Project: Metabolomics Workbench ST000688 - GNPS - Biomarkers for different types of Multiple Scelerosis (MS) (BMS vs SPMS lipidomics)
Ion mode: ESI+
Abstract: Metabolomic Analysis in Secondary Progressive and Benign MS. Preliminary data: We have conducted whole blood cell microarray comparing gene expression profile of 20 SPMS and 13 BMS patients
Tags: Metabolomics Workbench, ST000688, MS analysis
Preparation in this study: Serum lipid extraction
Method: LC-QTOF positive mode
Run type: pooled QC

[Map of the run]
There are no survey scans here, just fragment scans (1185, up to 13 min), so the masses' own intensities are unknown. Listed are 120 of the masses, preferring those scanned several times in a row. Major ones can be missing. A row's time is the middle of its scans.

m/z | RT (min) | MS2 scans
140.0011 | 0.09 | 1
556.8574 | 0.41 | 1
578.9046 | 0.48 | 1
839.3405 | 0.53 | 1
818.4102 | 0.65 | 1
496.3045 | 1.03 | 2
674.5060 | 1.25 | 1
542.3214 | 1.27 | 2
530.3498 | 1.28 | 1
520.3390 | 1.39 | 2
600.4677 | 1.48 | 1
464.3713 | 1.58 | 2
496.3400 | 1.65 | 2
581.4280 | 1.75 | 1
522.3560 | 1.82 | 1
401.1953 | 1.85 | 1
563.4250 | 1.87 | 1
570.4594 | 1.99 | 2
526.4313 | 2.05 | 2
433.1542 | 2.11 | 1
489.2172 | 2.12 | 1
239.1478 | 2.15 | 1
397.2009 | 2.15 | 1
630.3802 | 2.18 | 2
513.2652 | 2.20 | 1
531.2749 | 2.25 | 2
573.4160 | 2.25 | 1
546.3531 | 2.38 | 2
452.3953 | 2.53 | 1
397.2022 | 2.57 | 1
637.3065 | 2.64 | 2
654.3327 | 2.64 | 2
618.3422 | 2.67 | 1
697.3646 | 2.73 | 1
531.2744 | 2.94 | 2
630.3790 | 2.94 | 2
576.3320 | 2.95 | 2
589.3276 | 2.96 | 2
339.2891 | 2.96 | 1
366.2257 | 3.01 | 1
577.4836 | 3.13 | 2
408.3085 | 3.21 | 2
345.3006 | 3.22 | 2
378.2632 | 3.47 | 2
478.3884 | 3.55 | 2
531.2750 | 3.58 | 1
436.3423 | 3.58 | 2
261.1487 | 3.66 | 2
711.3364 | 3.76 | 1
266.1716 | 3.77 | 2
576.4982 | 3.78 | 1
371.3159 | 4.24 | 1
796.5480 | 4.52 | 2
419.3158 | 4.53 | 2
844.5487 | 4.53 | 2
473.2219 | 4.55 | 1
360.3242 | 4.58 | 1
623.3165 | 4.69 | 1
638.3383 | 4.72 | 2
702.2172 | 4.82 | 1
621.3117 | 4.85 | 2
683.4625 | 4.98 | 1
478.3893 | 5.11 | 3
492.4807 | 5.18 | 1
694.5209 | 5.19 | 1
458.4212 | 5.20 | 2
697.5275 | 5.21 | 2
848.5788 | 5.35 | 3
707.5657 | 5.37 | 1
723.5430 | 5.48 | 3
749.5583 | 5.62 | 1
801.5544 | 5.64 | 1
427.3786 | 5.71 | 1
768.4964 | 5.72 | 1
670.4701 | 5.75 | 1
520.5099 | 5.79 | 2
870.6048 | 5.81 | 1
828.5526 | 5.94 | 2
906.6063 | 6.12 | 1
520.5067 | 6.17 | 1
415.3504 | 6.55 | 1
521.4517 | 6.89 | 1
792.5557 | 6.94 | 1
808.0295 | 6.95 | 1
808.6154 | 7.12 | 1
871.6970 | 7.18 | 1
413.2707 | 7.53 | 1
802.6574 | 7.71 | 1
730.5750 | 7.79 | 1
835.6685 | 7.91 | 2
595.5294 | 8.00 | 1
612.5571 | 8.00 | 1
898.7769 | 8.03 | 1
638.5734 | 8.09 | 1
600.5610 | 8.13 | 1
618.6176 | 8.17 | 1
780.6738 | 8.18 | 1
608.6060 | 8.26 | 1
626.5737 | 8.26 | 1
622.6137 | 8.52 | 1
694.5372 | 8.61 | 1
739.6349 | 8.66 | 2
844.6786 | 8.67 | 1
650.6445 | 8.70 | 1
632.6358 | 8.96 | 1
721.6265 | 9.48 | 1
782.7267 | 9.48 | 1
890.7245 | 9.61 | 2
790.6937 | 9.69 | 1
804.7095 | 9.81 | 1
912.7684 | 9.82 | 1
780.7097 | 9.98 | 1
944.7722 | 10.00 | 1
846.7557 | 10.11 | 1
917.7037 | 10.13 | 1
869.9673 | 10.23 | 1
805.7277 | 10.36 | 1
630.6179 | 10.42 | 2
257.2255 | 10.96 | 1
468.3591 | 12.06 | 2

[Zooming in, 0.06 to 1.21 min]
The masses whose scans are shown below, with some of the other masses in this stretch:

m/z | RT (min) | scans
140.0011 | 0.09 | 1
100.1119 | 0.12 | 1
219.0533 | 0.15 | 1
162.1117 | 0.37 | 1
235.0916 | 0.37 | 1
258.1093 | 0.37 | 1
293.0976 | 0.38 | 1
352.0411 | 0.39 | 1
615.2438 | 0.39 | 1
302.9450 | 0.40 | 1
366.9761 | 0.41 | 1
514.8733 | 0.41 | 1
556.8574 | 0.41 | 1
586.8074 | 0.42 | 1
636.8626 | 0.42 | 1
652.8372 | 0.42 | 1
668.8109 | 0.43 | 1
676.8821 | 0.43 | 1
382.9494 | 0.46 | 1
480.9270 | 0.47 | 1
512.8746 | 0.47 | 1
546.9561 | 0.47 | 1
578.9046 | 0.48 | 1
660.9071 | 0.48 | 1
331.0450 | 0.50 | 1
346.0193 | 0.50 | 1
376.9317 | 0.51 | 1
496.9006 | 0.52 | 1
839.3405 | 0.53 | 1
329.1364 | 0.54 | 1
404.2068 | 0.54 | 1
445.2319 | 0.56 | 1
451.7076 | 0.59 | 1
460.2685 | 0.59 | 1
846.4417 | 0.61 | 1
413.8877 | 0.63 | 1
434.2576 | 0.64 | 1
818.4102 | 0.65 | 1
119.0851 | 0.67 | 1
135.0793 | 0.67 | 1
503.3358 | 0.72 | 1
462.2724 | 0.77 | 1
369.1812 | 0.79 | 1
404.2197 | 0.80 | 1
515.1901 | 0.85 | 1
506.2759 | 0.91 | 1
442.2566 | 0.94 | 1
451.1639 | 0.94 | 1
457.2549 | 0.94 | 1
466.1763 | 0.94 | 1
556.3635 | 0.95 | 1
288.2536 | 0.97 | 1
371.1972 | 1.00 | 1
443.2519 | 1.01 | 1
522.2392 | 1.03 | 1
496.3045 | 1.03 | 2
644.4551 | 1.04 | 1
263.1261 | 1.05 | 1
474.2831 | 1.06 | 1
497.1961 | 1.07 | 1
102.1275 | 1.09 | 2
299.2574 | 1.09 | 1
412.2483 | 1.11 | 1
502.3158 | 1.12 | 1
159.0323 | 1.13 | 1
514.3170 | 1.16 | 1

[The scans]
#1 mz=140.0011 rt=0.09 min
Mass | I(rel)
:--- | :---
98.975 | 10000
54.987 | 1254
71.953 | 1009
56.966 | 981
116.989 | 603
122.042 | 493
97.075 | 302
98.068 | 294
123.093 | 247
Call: Likely inorganic or metal-containing ion.

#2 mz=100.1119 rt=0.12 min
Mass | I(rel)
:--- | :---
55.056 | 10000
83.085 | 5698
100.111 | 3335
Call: Composition C6H14N+; not identified further. A better scan would help confirm this. Some main peaks are unassigned, so the spectrum may be mixed.

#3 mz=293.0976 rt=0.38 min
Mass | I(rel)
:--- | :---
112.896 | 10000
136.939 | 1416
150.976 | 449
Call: Likely inorganic or metal-containing ion.

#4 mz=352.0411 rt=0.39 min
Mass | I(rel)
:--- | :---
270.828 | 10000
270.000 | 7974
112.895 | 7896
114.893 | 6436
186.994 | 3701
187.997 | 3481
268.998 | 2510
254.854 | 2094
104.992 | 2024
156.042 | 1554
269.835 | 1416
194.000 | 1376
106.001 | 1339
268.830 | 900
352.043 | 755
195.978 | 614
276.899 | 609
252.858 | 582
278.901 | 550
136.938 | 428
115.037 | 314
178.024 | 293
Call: Ion formula probably C14H14N3O4S2+. Some main peaks are unassigned, so the spectrum may be mixed.

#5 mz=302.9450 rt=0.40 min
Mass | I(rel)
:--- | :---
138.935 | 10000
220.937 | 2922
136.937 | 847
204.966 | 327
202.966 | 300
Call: Likely inorganic or metal-containing ion.

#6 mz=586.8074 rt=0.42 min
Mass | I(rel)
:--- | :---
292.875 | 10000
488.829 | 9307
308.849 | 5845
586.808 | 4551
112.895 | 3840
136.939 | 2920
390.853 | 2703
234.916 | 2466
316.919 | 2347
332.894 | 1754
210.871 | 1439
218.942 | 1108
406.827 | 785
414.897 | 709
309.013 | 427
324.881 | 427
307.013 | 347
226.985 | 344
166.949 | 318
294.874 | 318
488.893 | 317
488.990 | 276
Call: Likely inorganic or metal-containing ion.

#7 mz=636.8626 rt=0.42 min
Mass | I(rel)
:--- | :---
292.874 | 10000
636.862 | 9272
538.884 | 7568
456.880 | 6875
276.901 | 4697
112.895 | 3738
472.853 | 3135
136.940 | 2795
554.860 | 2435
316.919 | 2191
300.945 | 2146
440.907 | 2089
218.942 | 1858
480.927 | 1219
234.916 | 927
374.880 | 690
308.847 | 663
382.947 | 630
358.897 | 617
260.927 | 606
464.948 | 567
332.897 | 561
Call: Likely inorganic or metal-containing ion.

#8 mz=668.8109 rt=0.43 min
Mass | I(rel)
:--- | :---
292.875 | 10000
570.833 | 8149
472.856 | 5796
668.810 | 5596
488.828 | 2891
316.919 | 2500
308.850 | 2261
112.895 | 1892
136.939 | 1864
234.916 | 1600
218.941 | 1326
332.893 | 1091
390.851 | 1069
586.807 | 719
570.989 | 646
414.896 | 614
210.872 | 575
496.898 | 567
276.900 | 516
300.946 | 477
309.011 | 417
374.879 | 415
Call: Likely inorganic or metal-containing ion.

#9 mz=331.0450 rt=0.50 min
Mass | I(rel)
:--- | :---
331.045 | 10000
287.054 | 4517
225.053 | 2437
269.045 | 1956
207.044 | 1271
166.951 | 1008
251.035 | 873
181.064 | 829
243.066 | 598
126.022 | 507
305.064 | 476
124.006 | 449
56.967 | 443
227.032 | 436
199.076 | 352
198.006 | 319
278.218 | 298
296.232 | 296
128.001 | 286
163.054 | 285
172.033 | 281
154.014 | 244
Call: Reads as calcium adduct ion (CaC10H15N2O8+).

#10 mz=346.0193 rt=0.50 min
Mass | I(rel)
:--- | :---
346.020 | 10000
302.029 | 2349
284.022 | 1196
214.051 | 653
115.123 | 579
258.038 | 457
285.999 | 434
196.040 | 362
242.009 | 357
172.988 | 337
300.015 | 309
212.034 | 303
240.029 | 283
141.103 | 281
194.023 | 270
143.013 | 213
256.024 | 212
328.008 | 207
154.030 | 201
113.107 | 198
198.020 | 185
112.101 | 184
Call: Likely metal adduct ion.

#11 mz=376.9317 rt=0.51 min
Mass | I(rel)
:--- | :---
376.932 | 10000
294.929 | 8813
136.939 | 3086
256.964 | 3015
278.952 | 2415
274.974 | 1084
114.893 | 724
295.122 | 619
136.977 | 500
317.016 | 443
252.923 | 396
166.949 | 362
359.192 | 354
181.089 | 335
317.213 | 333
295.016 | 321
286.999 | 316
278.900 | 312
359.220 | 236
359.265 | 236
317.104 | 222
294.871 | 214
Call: Likely inorganic or metal-containing ion.

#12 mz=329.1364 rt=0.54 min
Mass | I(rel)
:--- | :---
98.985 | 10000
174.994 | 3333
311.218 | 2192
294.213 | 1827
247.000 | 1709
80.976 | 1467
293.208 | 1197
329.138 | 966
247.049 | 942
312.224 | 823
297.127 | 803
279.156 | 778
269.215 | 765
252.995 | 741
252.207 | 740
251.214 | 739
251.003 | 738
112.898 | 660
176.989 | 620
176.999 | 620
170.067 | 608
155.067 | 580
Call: Ion formula probably C12H26O8P+.

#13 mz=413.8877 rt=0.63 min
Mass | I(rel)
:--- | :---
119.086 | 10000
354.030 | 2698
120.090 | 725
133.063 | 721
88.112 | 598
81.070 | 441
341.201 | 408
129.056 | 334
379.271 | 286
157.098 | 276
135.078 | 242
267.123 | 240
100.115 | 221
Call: By mass alone: 119.086 C9H11+, 88.112 C5H14N+.

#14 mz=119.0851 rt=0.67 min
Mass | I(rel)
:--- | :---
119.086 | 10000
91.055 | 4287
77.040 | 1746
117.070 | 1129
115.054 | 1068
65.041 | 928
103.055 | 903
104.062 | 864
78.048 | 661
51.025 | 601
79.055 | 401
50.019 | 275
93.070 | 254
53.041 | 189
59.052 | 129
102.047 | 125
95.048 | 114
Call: Composition C9H11+; not identified further.

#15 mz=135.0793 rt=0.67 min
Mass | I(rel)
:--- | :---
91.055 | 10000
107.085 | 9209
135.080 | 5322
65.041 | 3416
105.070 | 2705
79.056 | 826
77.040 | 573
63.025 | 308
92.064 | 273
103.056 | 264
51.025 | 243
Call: By mass alone: 107.085 C8H11+, 105.070 C8H9+.

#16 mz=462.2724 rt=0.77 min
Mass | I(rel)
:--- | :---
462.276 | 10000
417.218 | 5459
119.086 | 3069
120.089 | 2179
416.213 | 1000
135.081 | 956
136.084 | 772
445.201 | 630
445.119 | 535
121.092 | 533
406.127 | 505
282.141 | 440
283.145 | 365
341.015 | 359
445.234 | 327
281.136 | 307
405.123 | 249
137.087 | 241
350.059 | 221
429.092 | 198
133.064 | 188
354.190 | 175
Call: By mass alone: 135.081 C9H11O+, 119.086 C9H11+.

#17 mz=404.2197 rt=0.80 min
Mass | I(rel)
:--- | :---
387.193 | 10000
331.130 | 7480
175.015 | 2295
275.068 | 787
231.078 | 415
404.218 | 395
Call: Likely metal adduct ion.

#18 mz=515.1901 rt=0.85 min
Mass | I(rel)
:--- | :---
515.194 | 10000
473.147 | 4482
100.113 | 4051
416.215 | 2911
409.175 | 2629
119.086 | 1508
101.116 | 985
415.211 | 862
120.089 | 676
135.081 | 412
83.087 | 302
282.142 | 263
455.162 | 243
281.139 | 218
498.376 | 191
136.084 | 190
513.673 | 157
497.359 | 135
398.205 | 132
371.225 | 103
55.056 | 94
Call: By mass alone: 135.081 C9H11O+, 119.086 C9H11+, 100.113 C6H14N+.

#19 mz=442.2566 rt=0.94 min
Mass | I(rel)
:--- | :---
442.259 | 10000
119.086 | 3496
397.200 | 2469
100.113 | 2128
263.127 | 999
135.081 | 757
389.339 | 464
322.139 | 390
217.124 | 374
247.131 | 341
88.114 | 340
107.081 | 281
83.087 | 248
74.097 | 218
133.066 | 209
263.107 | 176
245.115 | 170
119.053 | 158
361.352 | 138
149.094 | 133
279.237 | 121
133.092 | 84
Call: By mass alone: 135.081 C9H11O+, 119.086 C9H11+, 107.081 C3H11N2O2+, 74.097 C4H12N+.

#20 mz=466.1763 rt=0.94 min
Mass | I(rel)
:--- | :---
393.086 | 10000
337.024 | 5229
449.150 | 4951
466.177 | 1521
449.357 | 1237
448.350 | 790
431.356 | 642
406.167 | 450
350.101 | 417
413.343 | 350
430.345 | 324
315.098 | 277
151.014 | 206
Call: Precursor loses NH3 to 449.150. Formula candidates: C19H34NO8P2+ 0.24.

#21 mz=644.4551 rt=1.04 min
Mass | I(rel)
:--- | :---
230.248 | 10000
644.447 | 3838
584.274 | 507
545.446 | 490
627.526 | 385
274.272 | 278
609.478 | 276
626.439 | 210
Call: Formula candidates: C38H62NO7+ 0.12.

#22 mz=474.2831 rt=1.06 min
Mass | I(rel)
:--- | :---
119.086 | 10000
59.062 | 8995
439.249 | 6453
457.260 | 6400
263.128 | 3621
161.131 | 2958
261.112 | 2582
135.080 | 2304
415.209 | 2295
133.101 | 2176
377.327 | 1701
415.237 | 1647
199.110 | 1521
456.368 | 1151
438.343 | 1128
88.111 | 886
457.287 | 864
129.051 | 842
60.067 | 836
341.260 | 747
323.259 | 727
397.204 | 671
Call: Ion formula probably C27H40NO6+.
Peaks: 457.260 C27H37O6+; 439.249 C27H35O5+; 415.237 C24H33NO5+•; 415.209 C24H31O6+; 323.259 C20H35O3+; 263.128 C15H19O4+; 261.112 C15H17O4+; 135.080 C9H11O+; 133.101 C10H13+; 119.086 C9H11+

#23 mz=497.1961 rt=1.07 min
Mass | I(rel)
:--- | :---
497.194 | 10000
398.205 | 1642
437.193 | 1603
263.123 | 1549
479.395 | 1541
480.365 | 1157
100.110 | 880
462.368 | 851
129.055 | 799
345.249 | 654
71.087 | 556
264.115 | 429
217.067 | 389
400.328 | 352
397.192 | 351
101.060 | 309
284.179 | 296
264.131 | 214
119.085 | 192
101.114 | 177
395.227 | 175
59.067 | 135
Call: By mass alone: 129.055 C6H9O3+, 119.085 C9H11+.

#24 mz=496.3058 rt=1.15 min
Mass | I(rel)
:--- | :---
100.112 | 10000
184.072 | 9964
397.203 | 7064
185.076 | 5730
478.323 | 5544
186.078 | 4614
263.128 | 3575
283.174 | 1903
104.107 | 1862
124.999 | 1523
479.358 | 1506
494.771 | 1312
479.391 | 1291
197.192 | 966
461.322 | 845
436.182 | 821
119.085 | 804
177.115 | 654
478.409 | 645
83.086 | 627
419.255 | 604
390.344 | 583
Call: By mass alone: 119.085 C9H11+, 104.107 C5H14NO+, 100.112 C6H14N+, 83.086 C6H11+.

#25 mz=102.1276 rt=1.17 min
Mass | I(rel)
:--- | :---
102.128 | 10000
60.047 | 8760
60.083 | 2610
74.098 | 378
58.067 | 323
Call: Ion formula probably C6H16N+.

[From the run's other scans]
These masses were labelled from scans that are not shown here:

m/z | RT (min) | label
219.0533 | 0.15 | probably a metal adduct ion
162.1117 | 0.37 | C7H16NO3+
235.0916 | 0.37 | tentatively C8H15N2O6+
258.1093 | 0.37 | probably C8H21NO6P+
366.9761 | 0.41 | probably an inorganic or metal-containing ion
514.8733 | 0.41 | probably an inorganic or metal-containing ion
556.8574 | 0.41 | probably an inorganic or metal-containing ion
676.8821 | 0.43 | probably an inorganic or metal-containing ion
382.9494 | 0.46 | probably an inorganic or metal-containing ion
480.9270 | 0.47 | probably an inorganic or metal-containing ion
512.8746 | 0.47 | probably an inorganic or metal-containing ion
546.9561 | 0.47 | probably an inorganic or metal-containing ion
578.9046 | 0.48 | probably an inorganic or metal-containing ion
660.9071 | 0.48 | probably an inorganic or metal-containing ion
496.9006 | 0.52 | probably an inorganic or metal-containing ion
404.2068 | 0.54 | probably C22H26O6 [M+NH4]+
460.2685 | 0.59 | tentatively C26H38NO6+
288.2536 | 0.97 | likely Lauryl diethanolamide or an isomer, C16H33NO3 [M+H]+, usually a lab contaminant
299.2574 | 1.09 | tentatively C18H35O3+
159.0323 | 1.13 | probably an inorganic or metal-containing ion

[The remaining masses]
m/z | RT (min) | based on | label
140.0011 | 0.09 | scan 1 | probably an inorganic or metal-containing ion
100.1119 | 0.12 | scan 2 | probably C6H14N+ (the spectrum may be mixed)
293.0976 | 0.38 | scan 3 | probably an inorganic or metal-containing ion
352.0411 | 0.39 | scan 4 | tentatively C14H14N3O4S2+ (the spectrum may be mixed)
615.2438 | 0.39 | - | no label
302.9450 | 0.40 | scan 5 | probably an inorganic or metal-containing ion
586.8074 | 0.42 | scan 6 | probably an inorganic or metal-containing ion
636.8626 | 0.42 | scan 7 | probably an inorganic or metal-containing ion
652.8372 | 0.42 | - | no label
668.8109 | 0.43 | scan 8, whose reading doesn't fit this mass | no label
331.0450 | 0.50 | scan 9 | probably a calcium adduct ion
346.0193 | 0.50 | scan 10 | probably a metal adduct ion
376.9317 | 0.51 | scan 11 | probably an inorganic or metal-containing ion
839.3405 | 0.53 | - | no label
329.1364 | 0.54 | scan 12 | tentatively C12H26O8P+
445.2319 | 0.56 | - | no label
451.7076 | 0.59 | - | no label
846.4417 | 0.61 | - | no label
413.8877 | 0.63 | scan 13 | no label
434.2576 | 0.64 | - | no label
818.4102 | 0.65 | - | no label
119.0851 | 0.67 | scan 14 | probably C9H11+
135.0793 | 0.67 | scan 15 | no label
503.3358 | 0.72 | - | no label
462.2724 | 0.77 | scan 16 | no label
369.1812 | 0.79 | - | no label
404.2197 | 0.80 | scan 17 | probably a metal adduct ion
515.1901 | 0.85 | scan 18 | no label
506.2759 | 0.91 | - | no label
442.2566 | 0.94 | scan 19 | no label
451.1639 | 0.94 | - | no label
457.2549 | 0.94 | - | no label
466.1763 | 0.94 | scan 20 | no label
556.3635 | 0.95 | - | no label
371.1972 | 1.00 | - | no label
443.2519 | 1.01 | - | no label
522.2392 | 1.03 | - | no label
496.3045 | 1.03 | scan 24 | no label
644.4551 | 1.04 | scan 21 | no label
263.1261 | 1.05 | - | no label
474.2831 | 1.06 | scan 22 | tentatively C27H40NO6+
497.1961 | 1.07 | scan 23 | no label
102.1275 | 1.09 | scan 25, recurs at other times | tentatively C6H16N+ (perhaps background, or a peak's tail)
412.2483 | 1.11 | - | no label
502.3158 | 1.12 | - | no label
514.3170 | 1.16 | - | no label